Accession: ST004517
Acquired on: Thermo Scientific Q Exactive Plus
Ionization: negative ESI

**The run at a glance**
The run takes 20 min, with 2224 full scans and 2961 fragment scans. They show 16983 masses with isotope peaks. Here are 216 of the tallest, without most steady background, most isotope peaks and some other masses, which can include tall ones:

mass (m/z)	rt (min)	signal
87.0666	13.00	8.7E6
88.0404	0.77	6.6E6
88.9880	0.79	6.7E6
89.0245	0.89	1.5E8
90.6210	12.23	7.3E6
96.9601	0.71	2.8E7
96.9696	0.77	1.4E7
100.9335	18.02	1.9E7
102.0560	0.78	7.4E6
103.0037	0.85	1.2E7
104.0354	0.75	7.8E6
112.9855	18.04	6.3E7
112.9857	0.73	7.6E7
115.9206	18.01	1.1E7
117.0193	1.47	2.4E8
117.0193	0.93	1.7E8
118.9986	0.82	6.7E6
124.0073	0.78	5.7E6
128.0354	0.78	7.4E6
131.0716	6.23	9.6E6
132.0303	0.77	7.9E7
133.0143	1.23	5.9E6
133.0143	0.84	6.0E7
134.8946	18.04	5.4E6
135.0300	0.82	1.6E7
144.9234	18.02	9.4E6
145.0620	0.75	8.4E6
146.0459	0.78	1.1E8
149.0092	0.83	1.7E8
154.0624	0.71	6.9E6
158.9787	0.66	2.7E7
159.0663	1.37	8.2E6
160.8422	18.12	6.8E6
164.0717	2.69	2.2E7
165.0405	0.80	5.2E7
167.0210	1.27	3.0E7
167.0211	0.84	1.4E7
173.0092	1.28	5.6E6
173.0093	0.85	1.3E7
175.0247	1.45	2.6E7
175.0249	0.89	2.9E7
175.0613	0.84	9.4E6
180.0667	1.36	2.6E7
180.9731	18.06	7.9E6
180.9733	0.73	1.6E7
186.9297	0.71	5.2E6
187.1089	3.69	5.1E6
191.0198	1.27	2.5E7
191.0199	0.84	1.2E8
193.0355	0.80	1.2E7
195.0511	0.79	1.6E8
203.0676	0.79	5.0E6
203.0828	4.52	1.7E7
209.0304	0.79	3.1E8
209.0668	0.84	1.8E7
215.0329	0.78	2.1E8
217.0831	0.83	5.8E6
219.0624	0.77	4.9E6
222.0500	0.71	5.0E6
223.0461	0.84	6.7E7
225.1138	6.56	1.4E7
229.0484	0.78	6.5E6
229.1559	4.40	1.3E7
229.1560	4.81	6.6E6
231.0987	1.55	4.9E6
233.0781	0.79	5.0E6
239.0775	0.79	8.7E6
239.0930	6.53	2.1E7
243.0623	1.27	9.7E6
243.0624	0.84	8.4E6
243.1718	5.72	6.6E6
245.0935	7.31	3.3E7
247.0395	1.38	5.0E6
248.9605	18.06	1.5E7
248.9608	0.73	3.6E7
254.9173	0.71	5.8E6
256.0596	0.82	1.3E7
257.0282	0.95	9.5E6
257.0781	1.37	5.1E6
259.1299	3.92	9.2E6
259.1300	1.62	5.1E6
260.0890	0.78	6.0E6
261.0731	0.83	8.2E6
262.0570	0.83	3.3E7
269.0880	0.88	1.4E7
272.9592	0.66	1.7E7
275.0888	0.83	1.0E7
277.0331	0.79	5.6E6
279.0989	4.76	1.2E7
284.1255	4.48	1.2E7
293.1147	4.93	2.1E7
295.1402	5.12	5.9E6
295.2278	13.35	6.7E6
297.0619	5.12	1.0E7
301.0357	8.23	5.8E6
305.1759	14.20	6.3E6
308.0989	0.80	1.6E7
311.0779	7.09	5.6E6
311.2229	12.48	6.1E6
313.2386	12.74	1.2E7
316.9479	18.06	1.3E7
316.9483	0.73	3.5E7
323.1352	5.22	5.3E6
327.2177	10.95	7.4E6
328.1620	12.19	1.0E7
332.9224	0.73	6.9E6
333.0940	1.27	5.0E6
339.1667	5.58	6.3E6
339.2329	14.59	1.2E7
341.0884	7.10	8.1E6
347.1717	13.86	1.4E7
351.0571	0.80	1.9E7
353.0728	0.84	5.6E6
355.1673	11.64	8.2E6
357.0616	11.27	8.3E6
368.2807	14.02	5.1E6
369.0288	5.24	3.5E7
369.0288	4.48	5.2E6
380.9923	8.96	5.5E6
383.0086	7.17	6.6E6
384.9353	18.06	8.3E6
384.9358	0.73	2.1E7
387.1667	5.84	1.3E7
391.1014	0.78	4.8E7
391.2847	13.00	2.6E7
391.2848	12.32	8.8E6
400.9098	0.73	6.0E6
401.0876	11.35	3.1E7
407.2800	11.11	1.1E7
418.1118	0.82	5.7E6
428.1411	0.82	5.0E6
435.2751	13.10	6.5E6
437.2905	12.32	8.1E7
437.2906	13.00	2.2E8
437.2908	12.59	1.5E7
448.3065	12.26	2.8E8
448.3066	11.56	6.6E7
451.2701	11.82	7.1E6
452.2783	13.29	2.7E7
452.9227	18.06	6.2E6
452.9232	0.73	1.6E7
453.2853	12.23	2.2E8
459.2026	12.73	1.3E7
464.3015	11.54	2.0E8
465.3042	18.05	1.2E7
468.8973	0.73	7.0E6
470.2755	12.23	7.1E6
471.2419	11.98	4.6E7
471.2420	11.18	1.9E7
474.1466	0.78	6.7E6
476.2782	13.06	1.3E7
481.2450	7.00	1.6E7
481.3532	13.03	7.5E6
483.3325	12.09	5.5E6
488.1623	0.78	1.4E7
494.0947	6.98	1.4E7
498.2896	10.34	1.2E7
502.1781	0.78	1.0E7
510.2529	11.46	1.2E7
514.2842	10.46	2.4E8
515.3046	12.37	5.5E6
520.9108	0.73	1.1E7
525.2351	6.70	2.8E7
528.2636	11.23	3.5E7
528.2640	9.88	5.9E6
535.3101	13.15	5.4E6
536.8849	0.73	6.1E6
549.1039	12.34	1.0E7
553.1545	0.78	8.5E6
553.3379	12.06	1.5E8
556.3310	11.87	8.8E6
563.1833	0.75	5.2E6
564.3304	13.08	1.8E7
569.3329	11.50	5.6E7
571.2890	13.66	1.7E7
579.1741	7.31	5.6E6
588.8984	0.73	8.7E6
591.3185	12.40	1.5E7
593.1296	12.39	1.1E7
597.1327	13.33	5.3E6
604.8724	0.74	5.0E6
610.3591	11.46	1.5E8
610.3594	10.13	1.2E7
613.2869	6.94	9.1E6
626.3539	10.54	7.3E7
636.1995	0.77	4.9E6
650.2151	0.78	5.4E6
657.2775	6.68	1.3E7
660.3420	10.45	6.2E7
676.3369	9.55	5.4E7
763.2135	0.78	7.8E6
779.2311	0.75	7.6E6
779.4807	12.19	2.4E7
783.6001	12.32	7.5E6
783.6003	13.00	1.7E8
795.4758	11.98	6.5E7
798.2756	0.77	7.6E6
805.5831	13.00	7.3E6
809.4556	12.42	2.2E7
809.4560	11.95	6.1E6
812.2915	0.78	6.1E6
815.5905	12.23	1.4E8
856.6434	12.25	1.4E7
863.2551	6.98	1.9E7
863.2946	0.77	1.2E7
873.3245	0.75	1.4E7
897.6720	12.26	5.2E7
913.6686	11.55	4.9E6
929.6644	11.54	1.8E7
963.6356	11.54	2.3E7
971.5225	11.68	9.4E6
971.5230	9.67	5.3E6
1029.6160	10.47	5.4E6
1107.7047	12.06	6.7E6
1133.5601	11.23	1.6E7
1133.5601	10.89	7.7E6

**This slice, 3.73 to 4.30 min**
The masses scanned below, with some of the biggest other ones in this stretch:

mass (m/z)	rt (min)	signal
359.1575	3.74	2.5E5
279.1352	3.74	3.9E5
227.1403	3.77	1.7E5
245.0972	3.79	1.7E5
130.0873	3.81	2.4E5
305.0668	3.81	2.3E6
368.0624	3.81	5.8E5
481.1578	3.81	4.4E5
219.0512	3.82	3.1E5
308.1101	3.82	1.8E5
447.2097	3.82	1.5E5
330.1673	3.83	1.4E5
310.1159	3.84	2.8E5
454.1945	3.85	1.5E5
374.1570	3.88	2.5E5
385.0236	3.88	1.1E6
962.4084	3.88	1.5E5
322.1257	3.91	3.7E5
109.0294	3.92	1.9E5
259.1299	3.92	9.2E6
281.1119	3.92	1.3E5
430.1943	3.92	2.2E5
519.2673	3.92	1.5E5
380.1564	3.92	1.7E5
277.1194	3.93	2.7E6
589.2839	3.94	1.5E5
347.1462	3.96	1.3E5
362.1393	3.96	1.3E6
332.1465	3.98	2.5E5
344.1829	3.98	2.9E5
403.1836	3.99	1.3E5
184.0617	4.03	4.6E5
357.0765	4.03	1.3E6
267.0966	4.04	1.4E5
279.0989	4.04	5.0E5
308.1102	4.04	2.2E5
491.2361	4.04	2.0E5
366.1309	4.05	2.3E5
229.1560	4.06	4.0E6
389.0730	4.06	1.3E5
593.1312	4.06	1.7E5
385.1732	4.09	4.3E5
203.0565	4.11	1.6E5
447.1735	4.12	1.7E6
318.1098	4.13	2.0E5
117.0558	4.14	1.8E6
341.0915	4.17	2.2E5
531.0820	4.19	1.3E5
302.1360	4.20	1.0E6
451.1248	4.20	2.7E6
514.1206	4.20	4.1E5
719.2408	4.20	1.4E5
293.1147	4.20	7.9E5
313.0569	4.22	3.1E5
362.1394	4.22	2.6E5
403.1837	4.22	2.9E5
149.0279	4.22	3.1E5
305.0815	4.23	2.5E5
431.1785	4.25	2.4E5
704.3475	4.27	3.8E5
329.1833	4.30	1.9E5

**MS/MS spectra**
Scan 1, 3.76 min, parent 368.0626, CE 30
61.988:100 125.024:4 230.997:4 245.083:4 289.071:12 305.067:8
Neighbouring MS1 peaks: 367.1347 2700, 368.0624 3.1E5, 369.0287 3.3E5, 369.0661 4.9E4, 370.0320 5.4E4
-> Level 4: C15H14NO10-.
Assigned peaks: 125.024 = C6H5O3-

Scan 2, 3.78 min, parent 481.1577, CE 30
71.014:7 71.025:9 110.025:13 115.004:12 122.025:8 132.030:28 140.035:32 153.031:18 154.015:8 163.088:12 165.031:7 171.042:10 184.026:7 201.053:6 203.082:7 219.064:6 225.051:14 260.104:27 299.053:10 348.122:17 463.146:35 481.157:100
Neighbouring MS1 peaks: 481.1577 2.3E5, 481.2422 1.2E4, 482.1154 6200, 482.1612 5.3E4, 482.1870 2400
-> Mass differences fit H2O to 463.146. Tentative formulas, best first: C19H20F3N8O4- 0.84. Assuming C19H20F3N8O4-: peaks explained: 463.146 C19H18F3N8O3-, 260.104 C13H14N3O3-, 154.015 C6H4NO4-, 140.035 C6H6NO3-, 132.030 C4H6NO4-, 122.025 C6H4NO2-, 115.004 C4H3O4-, 110.025 C5H4NO2-, 71.025 C2H3N2O-, 71.014 C3H3O2-. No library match.

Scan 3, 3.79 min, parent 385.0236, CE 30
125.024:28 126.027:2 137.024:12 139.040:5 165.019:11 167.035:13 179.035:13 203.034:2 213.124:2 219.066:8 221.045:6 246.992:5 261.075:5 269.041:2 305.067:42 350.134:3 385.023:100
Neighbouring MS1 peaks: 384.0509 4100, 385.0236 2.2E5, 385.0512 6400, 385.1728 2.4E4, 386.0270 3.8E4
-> Ion C15H13O10S-, likely [M-H]- of C15H14O10S; structure open. Class: Flavonoids.
Ranked candidates for C15H14O10S [M-H]-: 21% O=S(=O)(O)Oc1c(O)cc(C2Oc3cc(O)cc(O)c3CC2O)cc1O | 7% O=S(=O)(O)Oc1cc(C2Oc3cc(O)cc(O)c3CC2O)cc(O)c1O (in silico) | 3% O=S(=O)(O)OC1Cc2c(O)cc(O)cc2OC1c1cc(O)c(O)c(O)c1 (in silico) | 69% not listed
Assigned peaks: 125.024 = C6H5O3- | 137.024 = C7H5O3- | 139.040 = C7H7O3- | 165.019 = C8H5O4- | 167.035 = C8H7O4- | 179.035 = C9H7O4- | 203.034 = C11H7O4- | 219.066 = C12H11O4- | 221.045 = C11H9O5- | 246.992 = C8H7O7S- | 305.067 = C15H13O7- (loss of SO3) | 385.023 = precursor

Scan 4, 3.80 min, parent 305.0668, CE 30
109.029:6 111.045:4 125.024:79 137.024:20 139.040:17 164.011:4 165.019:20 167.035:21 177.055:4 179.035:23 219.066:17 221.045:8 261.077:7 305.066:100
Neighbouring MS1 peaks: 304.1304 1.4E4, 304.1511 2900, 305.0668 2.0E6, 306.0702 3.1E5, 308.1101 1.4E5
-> [M-H]- of Epigallocatechin (C15H14O7); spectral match. Oc1cc(O)c2c(c1)OC(c1cc(O)c(O)c(O)c1)C(O)C2. (Flavonoids).
Assigned peaks: 109.029 = C6H5O2- | 111.045 = C6H7O2- | 125.024 = C6H5O3- | 137.024 = C7H5O3- | 139.040 = C7H7O3- | 165.019 = C8H5O4- | 167.035 = C8H7O4- | 177.055 = C10H9O3- | 179.035 = C9H7O4- | 219.066 = C12H11O4- (loss of C3H2O3) | 221.045 = C11H9O5- (loss of C4H4O2) | 261.077 = C14H13O5- (loss of CO2) | 305.066 = precursor

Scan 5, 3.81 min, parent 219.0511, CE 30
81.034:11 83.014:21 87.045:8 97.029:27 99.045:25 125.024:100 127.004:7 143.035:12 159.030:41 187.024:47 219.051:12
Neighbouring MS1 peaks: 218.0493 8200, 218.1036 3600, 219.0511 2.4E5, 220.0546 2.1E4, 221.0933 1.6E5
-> Ion formula C8H11O7-; adduct and structure open. Class: Carboxylic acids and derivatives.
Assigned peaks: 81.034 = C5H5O- | 83.014 = C4H3O2- | 87.045 = C4H7O2- | 97.029 = C5H5O2- | 99.045 = C5H7O2- | 125.024 = C6H5O3- (loss of C2H6O4) | 127.004 = C5H3O4- (loss of C3H8O3) | 143.035 = C6H7O4- (loss of C2H4O3) | 159.030 = C6H7O5- (loss of C2H4O2) | 187.024 = C7H7O6- (loss of CH4O) | 219.051 = precursor

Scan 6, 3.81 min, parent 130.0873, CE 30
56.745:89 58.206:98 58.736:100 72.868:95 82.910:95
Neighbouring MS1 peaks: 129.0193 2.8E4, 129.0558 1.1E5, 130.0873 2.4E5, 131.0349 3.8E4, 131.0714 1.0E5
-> Ion formula C6H12NO2-; adduct and structure open. This scan alone may not settle the call. Some main peaks are unassigned, so the spectrum may be mixed.

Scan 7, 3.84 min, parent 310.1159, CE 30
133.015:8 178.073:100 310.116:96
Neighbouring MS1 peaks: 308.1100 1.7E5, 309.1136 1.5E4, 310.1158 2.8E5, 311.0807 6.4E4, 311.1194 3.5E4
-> [M-H]- of C12H17N5O5; a weak lead is N2,N2-Dimethylguanosine, CN(C)c1nc2c(ncn2C2OC(CO)C(O)C2O)c(=O)[nH]1 or something close to it. Class: Purine nucleosides.
Ranked candidates for C12H17N5O5 [M-H]-: 29% N2,N2-Dimethylguanosine, CN(C)c1nc2c(ncn2C2OC(CO)C(O)C2O)c(=O)[nH]1 | 71% not listed
Assigned peaks: 178.073 = C7H8N5O- | 310.116 = precursor

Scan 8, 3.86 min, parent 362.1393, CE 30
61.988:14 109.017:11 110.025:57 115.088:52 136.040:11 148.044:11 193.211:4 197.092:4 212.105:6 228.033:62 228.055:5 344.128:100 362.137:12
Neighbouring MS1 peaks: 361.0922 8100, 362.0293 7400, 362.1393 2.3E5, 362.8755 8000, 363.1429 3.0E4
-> Ion formula C14H24N3O6S-; adduct and structure open. Class: Polypeptides.
Assigned peaks: 109.017 = C5H3NO2-• | 110.025 = C5H4NO2- | 115.088 = C5H11N2O- | 136.040 = C7H6NO2- | 148.044 = C5H10NO2S- | 197.092 = C9H13N2O3- | 212.105 = C9H14N3O3- | 228.033 = C9H10NO4S- | 228.055 = C6H14NO6S- | 344.128 = C14H22N3O5S- (loss of H2O) | 362.137 = precursor

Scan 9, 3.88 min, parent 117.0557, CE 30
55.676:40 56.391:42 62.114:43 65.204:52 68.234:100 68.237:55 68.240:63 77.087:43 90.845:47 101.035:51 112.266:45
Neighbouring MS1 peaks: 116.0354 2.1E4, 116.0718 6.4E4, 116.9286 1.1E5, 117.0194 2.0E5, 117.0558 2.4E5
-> Ion formula C5H9O3-; adduct and structure open. This scan alone may not settle the call. Some main peaks are unassigned, so the spectrum may be mixed. The spectrum may be mixed.

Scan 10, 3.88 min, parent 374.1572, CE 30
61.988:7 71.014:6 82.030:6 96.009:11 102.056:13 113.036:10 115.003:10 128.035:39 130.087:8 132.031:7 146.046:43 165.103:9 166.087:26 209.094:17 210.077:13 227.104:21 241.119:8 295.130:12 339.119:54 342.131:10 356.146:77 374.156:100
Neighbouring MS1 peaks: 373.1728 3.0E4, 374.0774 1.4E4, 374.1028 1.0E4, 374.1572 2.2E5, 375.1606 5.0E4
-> Ion C15H24N3O8-, likely [M-H]- of C15H25N3O8; structure open.
Assigned peaks: 71.014 = C3H3O2- | 82.030 = C4H4NO- | 96.009 = C4H2NO2- | 102.056 = C4H8NO2- | 113.036 = C4H5N2O2- | 115.003 = C4H3O4- | 128.035 = C5H6NO3- | 130.087 = C6H12NO2- | 132.031 = C4H6NO4- | 146.046 = C5H8NO4- | 165.103 = C9H13N2O- | 166.087 = C9H12NO2- | 209.094 = C10H13N2O3- | 210.077 = C10H12NO4- | 227.104 = C10H15N2O4- | 241.119 = C11H17N2O4- | 295.130 = C14H19N2O5- (loss of CH5NO3) | 339.119 = C15H19N2O7- (loss of H2O + NH3) | 342.131 = C14H20N3O7- (loss of CH4O) | 356.146 = C15H22N3O7- (loss of H2O) | 374.156 = precursor

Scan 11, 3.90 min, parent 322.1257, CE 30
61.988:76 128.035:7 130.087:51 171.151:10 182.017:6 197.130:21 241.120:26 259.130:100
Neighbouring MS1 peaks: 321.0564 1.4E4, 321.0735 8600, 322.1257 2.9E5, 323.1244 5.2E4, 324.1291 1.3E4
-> Formula only (level 4): ion C11H20N3O8-; adduct uncertain.
Assigned peaks: 128.035 = C5H6NO3- | 130.087 = C6H12NO2- | 171.151 = C9H19N2O- | 197.130 = C10H17N2O2-

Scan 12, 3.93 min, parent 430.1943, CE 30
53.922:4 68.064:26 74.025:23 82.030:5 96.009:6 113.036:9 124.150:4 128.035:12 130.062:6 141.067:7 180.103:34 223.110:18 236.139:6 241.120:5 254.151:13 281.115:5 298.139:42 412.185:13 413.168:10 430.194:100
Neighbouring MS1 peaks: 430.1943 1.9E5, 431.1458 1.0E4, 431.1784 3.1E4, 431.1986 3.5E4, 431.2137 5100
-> Mass differences fit NH3 to 413.168. Small ions: 141.067 C6H9N2O2-, 128.035 C5H6NO3-, 113.036 C4H5N2O2-, 96.009 C4H2NO2-, 82.030 C4H4NO-, 74.025 C2H4NO2-. No confident formula. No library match.

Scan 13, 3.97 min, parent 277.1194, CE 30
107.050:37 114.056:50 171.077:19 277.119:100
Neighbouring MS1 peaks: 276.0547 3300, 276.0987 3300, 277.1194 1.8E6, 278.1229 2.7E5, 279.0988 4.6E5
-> [M-H]- of C14H18N2O4; probably tyrosyl-proline, NC(Cc1ccc(O)cc1)C(=O)N1CCCC1C(=O)O or a near isomer. Class: Carboxylic acids and derivatives.
Assigned peaks: 107.050 = C7H7O- | 114.056 = C5H8NO2- | 171.077 = C7H11N2O3- | 277.119 = precursor

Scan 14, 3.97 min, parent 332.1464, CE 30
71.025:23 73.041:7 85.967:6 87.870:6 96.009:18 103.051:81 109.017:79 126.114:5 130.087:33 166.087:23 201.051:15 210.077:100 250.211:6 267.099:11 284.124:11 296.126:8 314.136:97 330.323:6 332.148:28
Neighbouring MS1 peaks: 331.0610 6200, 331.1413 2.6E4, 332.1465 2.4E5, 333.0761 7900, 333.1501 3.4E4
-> Ion C13H22N3O7-, likely [M-H]- of C13H23N3O7; structure open. Class: Polypeptides.
Ranked candidates for C13H23N3O7 [M-H]-: 8% Ser-Asp-Ile, CCC(C)C(NC(=O)C(CC(=O)O)NC(=O)C(N)CO)C(=O)O | 7% Ser-Asp-Leu, CC(C)CC(NC(=O)C(CC(=O)O)NC(=O)C(N)CO)C(=O)O | 85% not listed
Assigned peaks: 71.025 = C2H3N2O- | 73.041 = C2H5N2O- | 96.009 = C4H2NO2- | 103.051 = C3H7N2O2- | 109.017 = C5H3NO2-• | 130.087 = C6H12NO2- | 166.087 = C9H12NO2- | 201.051 = C7H9N2O5- | 210.077 = C10H12NO4- | 267.099 = C12H15N2O5- | 284.124 = C12H18N3O5- (loss of CH4O2) | 296.126 = C13H18N3O5- (loss of 2 H2O) | 314.136 = C13H20N3O6- (loss of H2O) | 332.148 = precursor

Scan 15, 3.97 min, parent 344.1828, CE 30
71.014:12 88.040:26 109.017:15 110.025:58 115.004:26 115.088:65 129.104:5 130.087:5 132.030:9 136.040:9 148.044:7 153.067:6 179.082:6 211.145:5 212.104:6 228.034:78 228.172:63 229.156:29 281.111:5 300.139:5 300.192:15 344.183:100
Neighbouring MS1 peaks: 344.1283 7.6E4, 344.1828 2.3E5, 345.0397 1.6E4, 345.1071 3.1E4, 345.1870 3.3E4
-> Best ion formula, uncertain: C15H26N3O6-.
Assigned peaks: 71.014 = C3H3O2- | 88.040 = C3H6NO2- | 109.017 = C5H3NO2-• | 110.025 = C5H4NO2- | 115.004 = C4H3O4- | 115.088 = C5H11N2O- | 129.104 = C6H13N2O- | 130.087 = C6H12NO2- | 132.030 = C4H6NO4- | 136.040 = C7H6NO2- | 153.067 = C7H9N2O2- | 179.082 = C9H11N2O2- | 211.145 = C11H19N2O2- | 212.104 = C9H14N3O3- | 228.172 = C11H22N3O2- | 229.156 = C11H21N2O3- | 300.192 = C14H26N3O4- (loss of CO2) | 344.183 = precursor

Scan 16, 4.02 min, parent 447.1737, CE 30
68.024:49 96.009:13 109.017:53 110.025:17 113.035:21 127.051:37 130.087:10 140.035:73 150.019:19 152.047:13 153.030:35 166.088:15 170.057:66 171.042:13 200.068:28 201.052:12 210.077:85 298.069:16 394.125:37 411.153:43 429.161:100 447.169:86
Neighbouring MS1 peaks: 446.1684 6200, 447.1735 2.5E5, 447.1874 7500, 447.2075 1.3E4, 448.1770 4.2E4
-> Mass differences fit 2 H2O to 411.153. Small ions: 170.057 C6H8N3O3-, 166.088 C9H12NO2-, 153.030 C6H5N2O3-, 152.047 C6H6N3O2-, 140.035 C6H6NO3-, 130.087 C6H12NO2-, 127.051 C5H7N2O2-, 113.035 C4H5N2O2-, 110.025 C5H4NO2-, 96.009 C4H2NO2-. No confident formula. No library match.

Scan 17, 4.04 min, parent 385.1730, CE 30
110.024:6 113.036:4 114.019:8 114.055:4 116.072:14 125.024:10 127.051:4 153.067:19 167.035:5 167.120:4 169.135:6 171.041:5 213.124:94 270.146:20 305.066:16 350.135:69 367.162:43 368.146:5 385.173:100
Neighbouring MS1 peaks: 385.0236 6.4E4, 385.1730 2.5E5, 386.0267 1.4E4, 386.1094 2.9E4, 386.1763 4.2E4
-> Ion C16H25N4O7-, likely [M-H]- of C16H26N4O7; structure open. Class: Polypeptides.
Ranked candidates for C16H26N4O7 [M-H]-: 21% CC(C)C(NC(=O)C1CCCN1C(=O)CNC(=O)C(N)CC(=O)O)C(=O)O (in silico) | 79% not listed
Assigned peaks: 110.024 = C5H4NO2- | 113.036 = C4H5N2O2- | 114.019 = C4H4NO3- | 114.055 = C5H8NO2- | 116.072 = C5H10NO2- | 125.024 = C6H5O3- | 127.051 = C5H7N2O2- | 153.067 = C7H9N2O2- | 167.035 = C8H7O4- | 169.135 = C9H17N2O- | 171.041 = C6H7N2O4- | 213.124 = C10H17N2O3- | 270.146 = C12H20N3O4- | 350.135 = C16H20N3O6- (loss of H2O + NH3) | 367.162 = C16H23N4O6- (loss of H2O) | 368.146 = C16H22N3O7- (loss of NH3) | 385.173 = precursor

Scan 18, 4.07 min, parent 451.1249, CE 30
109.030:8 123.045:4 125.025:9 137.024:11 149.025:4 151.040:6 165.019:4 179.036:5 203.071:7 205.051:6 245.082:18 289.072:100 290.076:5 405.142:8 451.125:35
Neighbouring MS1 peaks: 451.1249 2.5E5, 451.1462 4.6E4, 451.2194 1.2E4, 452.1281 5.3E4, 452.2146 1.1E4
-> [M-H]- of C21H24O11; a weak lead is Catechin 7-O-glucopyranoside, OCC1OC(Oc2cc(O)c3c(c2)OC(c2ccc(O)c(O)c2)C(O)C3)C(O)C(O)C1O or something close to it. Class: Flavonoids.
Ranked candidates for C21H24O11 [M-H]-: 24% Catechin 7-O-glucopyranoside, OCC1OC(Oc2cc(O)c3c(c2)OC(c2ccc(O)c(O)c2)C(O)C3)C(O)C(O)C1O | 13% Catechin-5-O-glucoside, OCC1OC(Oc2cc(O)cc3c2CC(O)C(c2ccc(O)c(O)c2)O3)C(O)C(O)C1O | 5% Catechin 4'-O-glucopyranoside, OCC1OC(Oc2ccc(C3Oc4cc(O)cc(O)c4CC3O)cc2O)C(O)C(O)C1O | 4% Catechin 3'-glucoside, OCC1OC(Oc2cc(C3Oc4cc(O)cc(O)c4CC3O)ccc2O)C(O)C(O)C1O | 3% OCC1OC(CO)(OC2Cc3c(O)cc(O)cc3OC2c2ccc(O)c(O)c2)C(O)C1O | 51% not listed
Assigned peaks: 109.030 = C6H5O2- | 123.045 = C7H7O2- | 125.025 = C6H5O3- | 137.024 = C7H5O3- | 149.025 = C8H5O3- | 151.040 = C8H7O3- | 165.019 = C8H5O4- | 179.036 = C9H7O4- | 203.071 = C12H11O3- | 205.051 = C11H9O4- | 245.082 = C14H13O4- | 289.072 = C15H13O6- | 451.125 = precursor

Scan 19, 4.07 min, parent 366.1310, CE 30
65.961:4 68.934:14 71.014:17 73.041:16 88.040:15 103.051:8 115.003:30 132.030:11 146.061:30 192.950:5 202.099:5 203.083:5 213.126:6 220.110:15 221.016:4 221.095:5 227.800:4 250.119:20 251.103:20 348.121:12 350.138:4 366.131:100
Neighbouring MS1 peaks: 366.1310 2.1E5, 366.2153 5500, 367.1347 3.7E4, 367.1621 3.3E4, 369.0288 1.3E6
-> Ion C16H20N3O7-, likely [M-H]- of C16H21N3O7; structure open.
Ranked candidates for C16H21N3O7 [M-H]-: 22% Ser-Phe-Asp, NC(CO)C(=O)NC(Cc1ccccc1)C(=O)NC(CC(=O)O)C(=O)O | 15% Tyr-Ala-Asp, CC(NC(=O)C(N)Cc1ccc(O)cc1)C(=O)NC(CC(=O)O)C(=O)O | 10% Phe-Ser-Asp, NC(Cc1ccccc1)C(=O)NC(CO)C(=O)NC(CC(=O)O)C(=O)O | 7% Ala-Tyr-Asp, CC(N)C(=O)NC(Cc1ccc(O)cc1)C(=O)NC(CC(=O)O)C(=O)O | 46% not listed
Assigned peaks: 71.014 = C3H3O2- | 73.041 = C2H5N2O- | 88.040 = C3H6NO2- | 103.051 = C3H7N2O2- | 115.003 = C4H3O4- | 132.030 = C4H6NO4- | 146.061 = C9H8NO- | 202.099 = C11H12N3O- | 203.083 = C11H11N2O2- | 220.110 = C11H14N3O2- | 250.119 = C12H16N3O3- | 251.103 = C12H15N2O4- | 348.121 = C16H18N3O6- (loss of H2O) | 366.131 = precursor

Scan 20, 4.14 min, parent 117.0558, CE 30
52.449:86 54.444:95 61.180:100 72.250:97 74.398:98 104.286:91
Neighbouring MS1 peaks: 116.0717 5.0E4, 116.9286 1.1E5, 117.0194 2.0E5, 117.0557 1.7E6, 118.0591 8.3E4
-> Ion formula C5H9O3-; adduct and structure open. This scan alone may not settle the call. Some main peaks are unassigned, so the spectrum may be mixed.

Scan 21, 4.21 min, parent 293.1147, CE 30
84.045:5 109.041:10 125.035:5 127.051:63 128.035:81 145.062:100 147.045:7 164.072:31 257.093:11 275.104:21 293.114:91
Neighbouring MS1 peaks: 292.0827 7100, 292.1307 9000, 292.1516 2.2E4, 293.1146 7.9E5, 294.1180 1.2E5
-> Ion formula C14H17N2O5-; adduct and structure open.
Assigned peaks: 84.045 = C4H6NO- | 109.041 = C5H5N2O- | 125.035 = C5H5N2O2- | 127.051 = C5H7N2O2- | 128.035 = C5H6NO3- | 145.062 = C5H9N2O3- | 147.045 = C9H7O2- | 164.072 = C9H10NO2- | 257.093 = C14H13N2O3- (loss of 2 H2O) | 275.104 = C14H15N2O4- (loss of H2O) | 293.114 = precursor

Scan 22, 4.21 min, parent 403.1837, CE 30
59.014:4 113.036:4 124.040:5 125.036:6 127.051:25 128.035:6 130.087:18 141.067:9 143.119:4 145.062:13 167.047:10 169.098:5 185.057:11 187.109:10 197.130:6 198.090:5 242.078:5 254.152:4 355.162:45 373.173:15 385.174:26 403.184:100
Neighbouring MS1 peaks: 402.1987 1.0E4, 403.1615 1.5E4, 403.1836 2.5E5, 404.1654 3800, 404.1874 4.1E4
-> Ion C16H27N4O8-, likely [M-H]- of C16H28N4O8; structure open.
Ranked candidates for C16H28N4O8 [M-H]-: 6% CCC(C)C(NC(=O)C(CO)NC(=O)CNC(=O)C(N)CCC(=O)O)C(=O)O (in silico) | 5% CC(C)CC(NC(=O)C(CO)NC(=O)CNC(=O)C(N)CCC(=O)O)C(=O)O (in silico) | 89% not listed
Assigned peaks: 59.014 = C2H3O2- | 113.036 = C4H5N2O2- | 124.040 = C6H6NO2- | 125.036 = C5H5N2O2- | 127.051 = C5H7N2O2- | 128.035 = C5H6NO3- | 130.087 = C6H12NO2- | 141.067 = C6H9N2O2- | 143.119 = C7H15N2O- | 145.062 = C5H9N2O3- | 167.047 = C7H7N2O3- | 169.098 = C8H13N2O2- | 185.057 = C7H9N2O4- | 187.109 = C8H15N2O3- | 197.130 = C10H17N2O2- | 198.090 = C10H14O4-• | 242.078 = C9H12N3O5- | 254.152 = C12H20N3O3- | 355.162 = C15H23N4O6- (loss of CH4O2) | 373.173 = C15H25N4O7- (loss of CH2O) | 385.174 = C16H25N4O7- (loss of H2O) | 403.184 = precursor

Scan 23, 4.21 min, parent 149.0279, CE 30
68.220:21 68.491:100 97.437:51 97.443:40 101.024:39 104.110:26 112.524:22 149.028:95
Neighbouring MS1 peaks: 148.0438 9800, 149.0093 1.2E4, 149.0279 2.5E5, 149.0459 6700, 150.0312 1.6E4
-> Ion formula C5H9O3S-; adduct and structure open. This scan alone may not settle the call. Some main peaks are unassigned, so the spectrum may be mixed.

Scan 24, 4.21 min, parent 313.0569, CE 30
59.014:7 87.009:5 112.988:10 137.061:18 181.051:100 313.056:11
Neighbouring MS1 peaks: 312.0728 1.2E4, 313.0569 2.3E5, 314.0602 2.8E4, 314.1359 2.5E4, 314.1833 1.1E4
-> Best ion formula, uncertain: C13H13O9-.
Assigned peaks: 59.014 = C2H3O2- | 87.009 = C3H3O3- | 112.988 = C4HO4- | 137.061 = C8H9O2- | 181.051 = C9H9O4- | 313.056 = precursor

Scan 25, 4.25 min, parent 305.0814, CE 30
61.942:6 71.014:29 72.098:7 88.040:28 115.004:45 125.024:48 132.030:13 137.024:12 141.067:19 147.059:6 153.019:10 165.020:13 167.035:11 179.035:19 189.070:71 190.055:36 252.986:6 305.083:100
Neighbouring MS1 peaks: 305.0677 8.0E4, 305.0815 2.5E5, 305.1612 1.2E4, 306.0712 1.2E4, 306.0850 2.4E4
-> Ion C11H17N2O6S-, likely [M-H]- of C11H18N2O6S; structure open. Class: Carboxylic acids and derivatives.
Ranked candidates for C11H18N2O6S [M-H]-: 22% CSCCC(NC(C)=O)C(=O)NC(CC(=O)O)C(=O)O (in silico) | 78% not listed
Assigned peaks: 71.014 = C3H3O2- | 88.040 = C3H6NO2- | 115.004 = C4H3O4- | 125.024 = C6H5O3- | 132.030 = C4H6NO4- | 137.024 = C7H5O3- | 141.067 = C6H9N2O2- | 147.059 = C5H11N2OS- | 153.019 = C7H5O4- | 165.020 = C8H5O4- | 167.035 = C8H7O4- | 179.035 = C9H7O4- | 189.070 = C7H13N2O2S- | 190.055 = C7H12NO3S- | 305.083 = precursor

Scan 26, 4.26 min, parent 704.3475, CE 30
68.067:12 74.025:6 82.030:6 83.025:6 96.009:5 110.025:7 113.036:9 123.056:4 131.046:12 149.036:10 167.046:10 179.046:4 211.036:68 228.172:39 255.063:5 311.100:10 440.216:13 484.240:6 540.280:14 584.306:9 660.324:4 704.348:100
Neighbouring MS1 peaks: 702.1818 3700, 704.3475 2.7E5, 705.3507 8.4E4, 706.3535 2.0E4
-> Small ions: 123.056 C6H7N2O-, 113.036 C4H5N2O2-, 110.025 C5H4NO2-, 96.009 C4H2NO2-, 83.025 C3H3N2O-, 82.030 C4H4NO-, 74.025 C2H4NO2-. No confident formula. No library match.

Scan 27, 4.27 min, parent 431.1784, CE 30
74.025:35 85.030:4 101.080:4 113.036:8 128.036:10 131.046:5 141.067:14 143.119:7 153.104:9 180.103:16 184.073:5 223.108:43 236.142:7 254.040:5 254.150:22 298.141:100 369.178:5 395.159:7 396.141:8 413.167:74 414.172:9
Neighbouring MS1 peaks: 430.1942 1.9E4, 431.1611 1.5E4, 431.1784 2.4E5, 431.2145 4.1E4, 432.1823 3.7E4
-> Mass differences fit H2O to 413.167. Tentative formulas, best first: C17H27N4O9- 0.84. Assuming C17H27N4O9-: assigned product ions: 413.167 C17H25N4O8-, 396.141 C17H22N3O8-, 395.159 C17H23N4O7-, 369.178 C16H25N4O6-, 298.141 C13H20N3O5-, 254.150 C12H20N3O3-, 223.108 C11H15N2O3-, 184.073 C7H10N3O3-, 180.103 C10H14NO2-, 153.104 C8H13N2O-, 143.119 C7H15N2O-, 141.067 C6H9N2O2-, 131.046 C4H7N2O3-, 128.036 C5H6NO3-, 113.036 C4H5N2O2-, 85.030 C4H5O2-, 74.025 C2H4NO2-. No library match.

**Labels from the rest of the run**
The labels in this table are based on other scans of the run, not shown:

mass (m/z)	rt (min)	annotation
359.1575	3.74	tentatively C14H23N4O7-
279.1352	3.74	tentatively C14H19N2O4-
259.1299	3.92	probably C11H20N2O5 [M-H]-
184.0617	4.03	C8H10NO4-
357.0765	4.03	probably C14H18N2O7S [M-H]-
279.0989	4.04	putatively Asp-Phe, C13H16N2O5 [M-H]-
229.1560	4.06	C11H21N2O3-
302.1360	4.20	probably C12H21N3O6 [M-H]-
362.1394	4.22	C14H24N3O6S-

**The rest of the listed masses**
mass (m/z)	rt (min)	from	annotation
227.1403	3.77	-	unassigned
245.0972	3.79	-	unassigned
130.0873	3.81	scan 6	probably C6H12NO2- (the spectrum may be mixed)
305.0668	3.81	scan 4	putatively Epigallocatechin, C15H14O7 [M-H]-
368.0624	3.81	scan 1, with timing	probably [M+NO3]- of the molecule that gives 305.0668 (putatively Epigallocatechin)
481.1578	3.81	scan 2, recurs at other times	unassigned (perhaps background, or a peak's tail)
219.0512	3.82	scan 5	C8H11O7-
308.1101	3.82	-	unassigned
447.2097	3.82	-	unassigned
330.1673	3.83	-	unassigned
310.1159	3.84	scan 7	tentatively N2,N2-Dimethylguanosine or an isomer, C12H17N5O5 [M-H]-
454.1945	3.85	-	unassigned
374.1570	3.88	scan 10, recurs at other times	probably C15H25N3O8 [M-H]- (perhaps background, or a peak's tail)
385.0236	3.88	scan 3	probably C15H14O10S [M-H]-
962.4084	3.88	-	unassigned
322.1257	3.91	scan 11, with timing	probably [M+NO3]- of the molecule that gives 259.1299 (C11H20N2O5)
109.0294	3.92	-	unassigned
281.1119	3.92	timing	probably [M+Na-2H]- of the molecule that gives 259.1299 (C11H20N2O5)
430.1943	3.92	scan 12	unassigned
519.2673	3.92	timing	probably [2M-H]- of the molecule that gives 259.1299 (C11H20N2O5)
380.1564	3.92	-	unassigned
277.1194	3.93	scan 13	likely tyrosyl-proline or an isomer, C14H18N2O4 [M-H]-
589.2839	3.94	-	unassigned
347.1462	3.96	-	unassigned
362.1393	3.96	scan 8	C14H24N3O6S-
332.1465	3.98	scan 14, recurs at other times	probably C13H23N3O7 [M-H]- (perhaps background, or a peak's tail)
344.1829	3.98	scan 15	tentatively C15H26N3O6-
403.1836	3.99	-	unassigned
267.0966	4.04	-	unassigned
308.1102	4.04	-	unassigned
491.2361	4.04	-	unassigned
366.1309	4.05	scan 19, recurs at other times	probably C16H21N3O7 [M-H]- (perhaps background, or a peak's tail)
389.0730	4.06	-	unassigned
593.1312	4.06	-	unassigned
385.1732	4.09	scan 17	probably C16H26N4O7 [M-H]-
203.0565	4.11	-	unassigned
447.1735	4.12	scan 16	unassigned
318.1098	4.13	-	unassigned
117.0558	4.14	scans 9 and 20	probably C5H9O3- (the spectrum may be mixed)
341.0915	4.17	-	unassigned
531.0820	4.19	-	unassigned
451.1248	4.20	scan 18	tentatively Catechin 7-O-glucopyranoside or an isomer, C21H24O11 [M-H]-
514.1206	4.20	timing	probably [M+NO3]- of the molecule that gives 451.1248 (tentatively Catechin 7-O-glucopyranoside or an isomer)
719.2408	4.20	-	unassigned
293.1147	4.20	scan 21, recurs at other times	C14H17N2O5- (perhaps background, or a peak's tail)
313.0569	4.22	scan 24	tentatively C13H13O9-
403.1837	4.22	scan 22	probably C16H28N4O8 [M-H]-
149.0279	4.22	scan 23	probably C5H9O3S- (the spectrum may be mixed)
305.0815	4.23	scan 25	probably C11H18N2O6S [M-H]-
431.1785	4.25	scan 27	unassigned
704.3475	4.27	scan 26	unassigned
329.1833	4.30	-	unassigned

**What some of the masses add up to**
- At 3.81 min, 2 masses probably come from one molecule, putatively Epigallocatechin (C15H14O7): 305.0668 [M-H]- and 368.0624 [M+NO3]-.
- At 3.92 min, 4 masses probably come from one molecule, C11H20N2O5: 259.1299 [M-H]-, 322.1257 [M+NO3]-, 281.1119 [M+Na-2H]- and 519.2673 [2M-H]-.
- At 4.20 min, 2 masses probably come from one molecule, tentatively Catechin 7-O-glucopyranoside or an isomer (C21H24O11): 451.1248 [M-H]- and 514.1206 [M+NO3]-.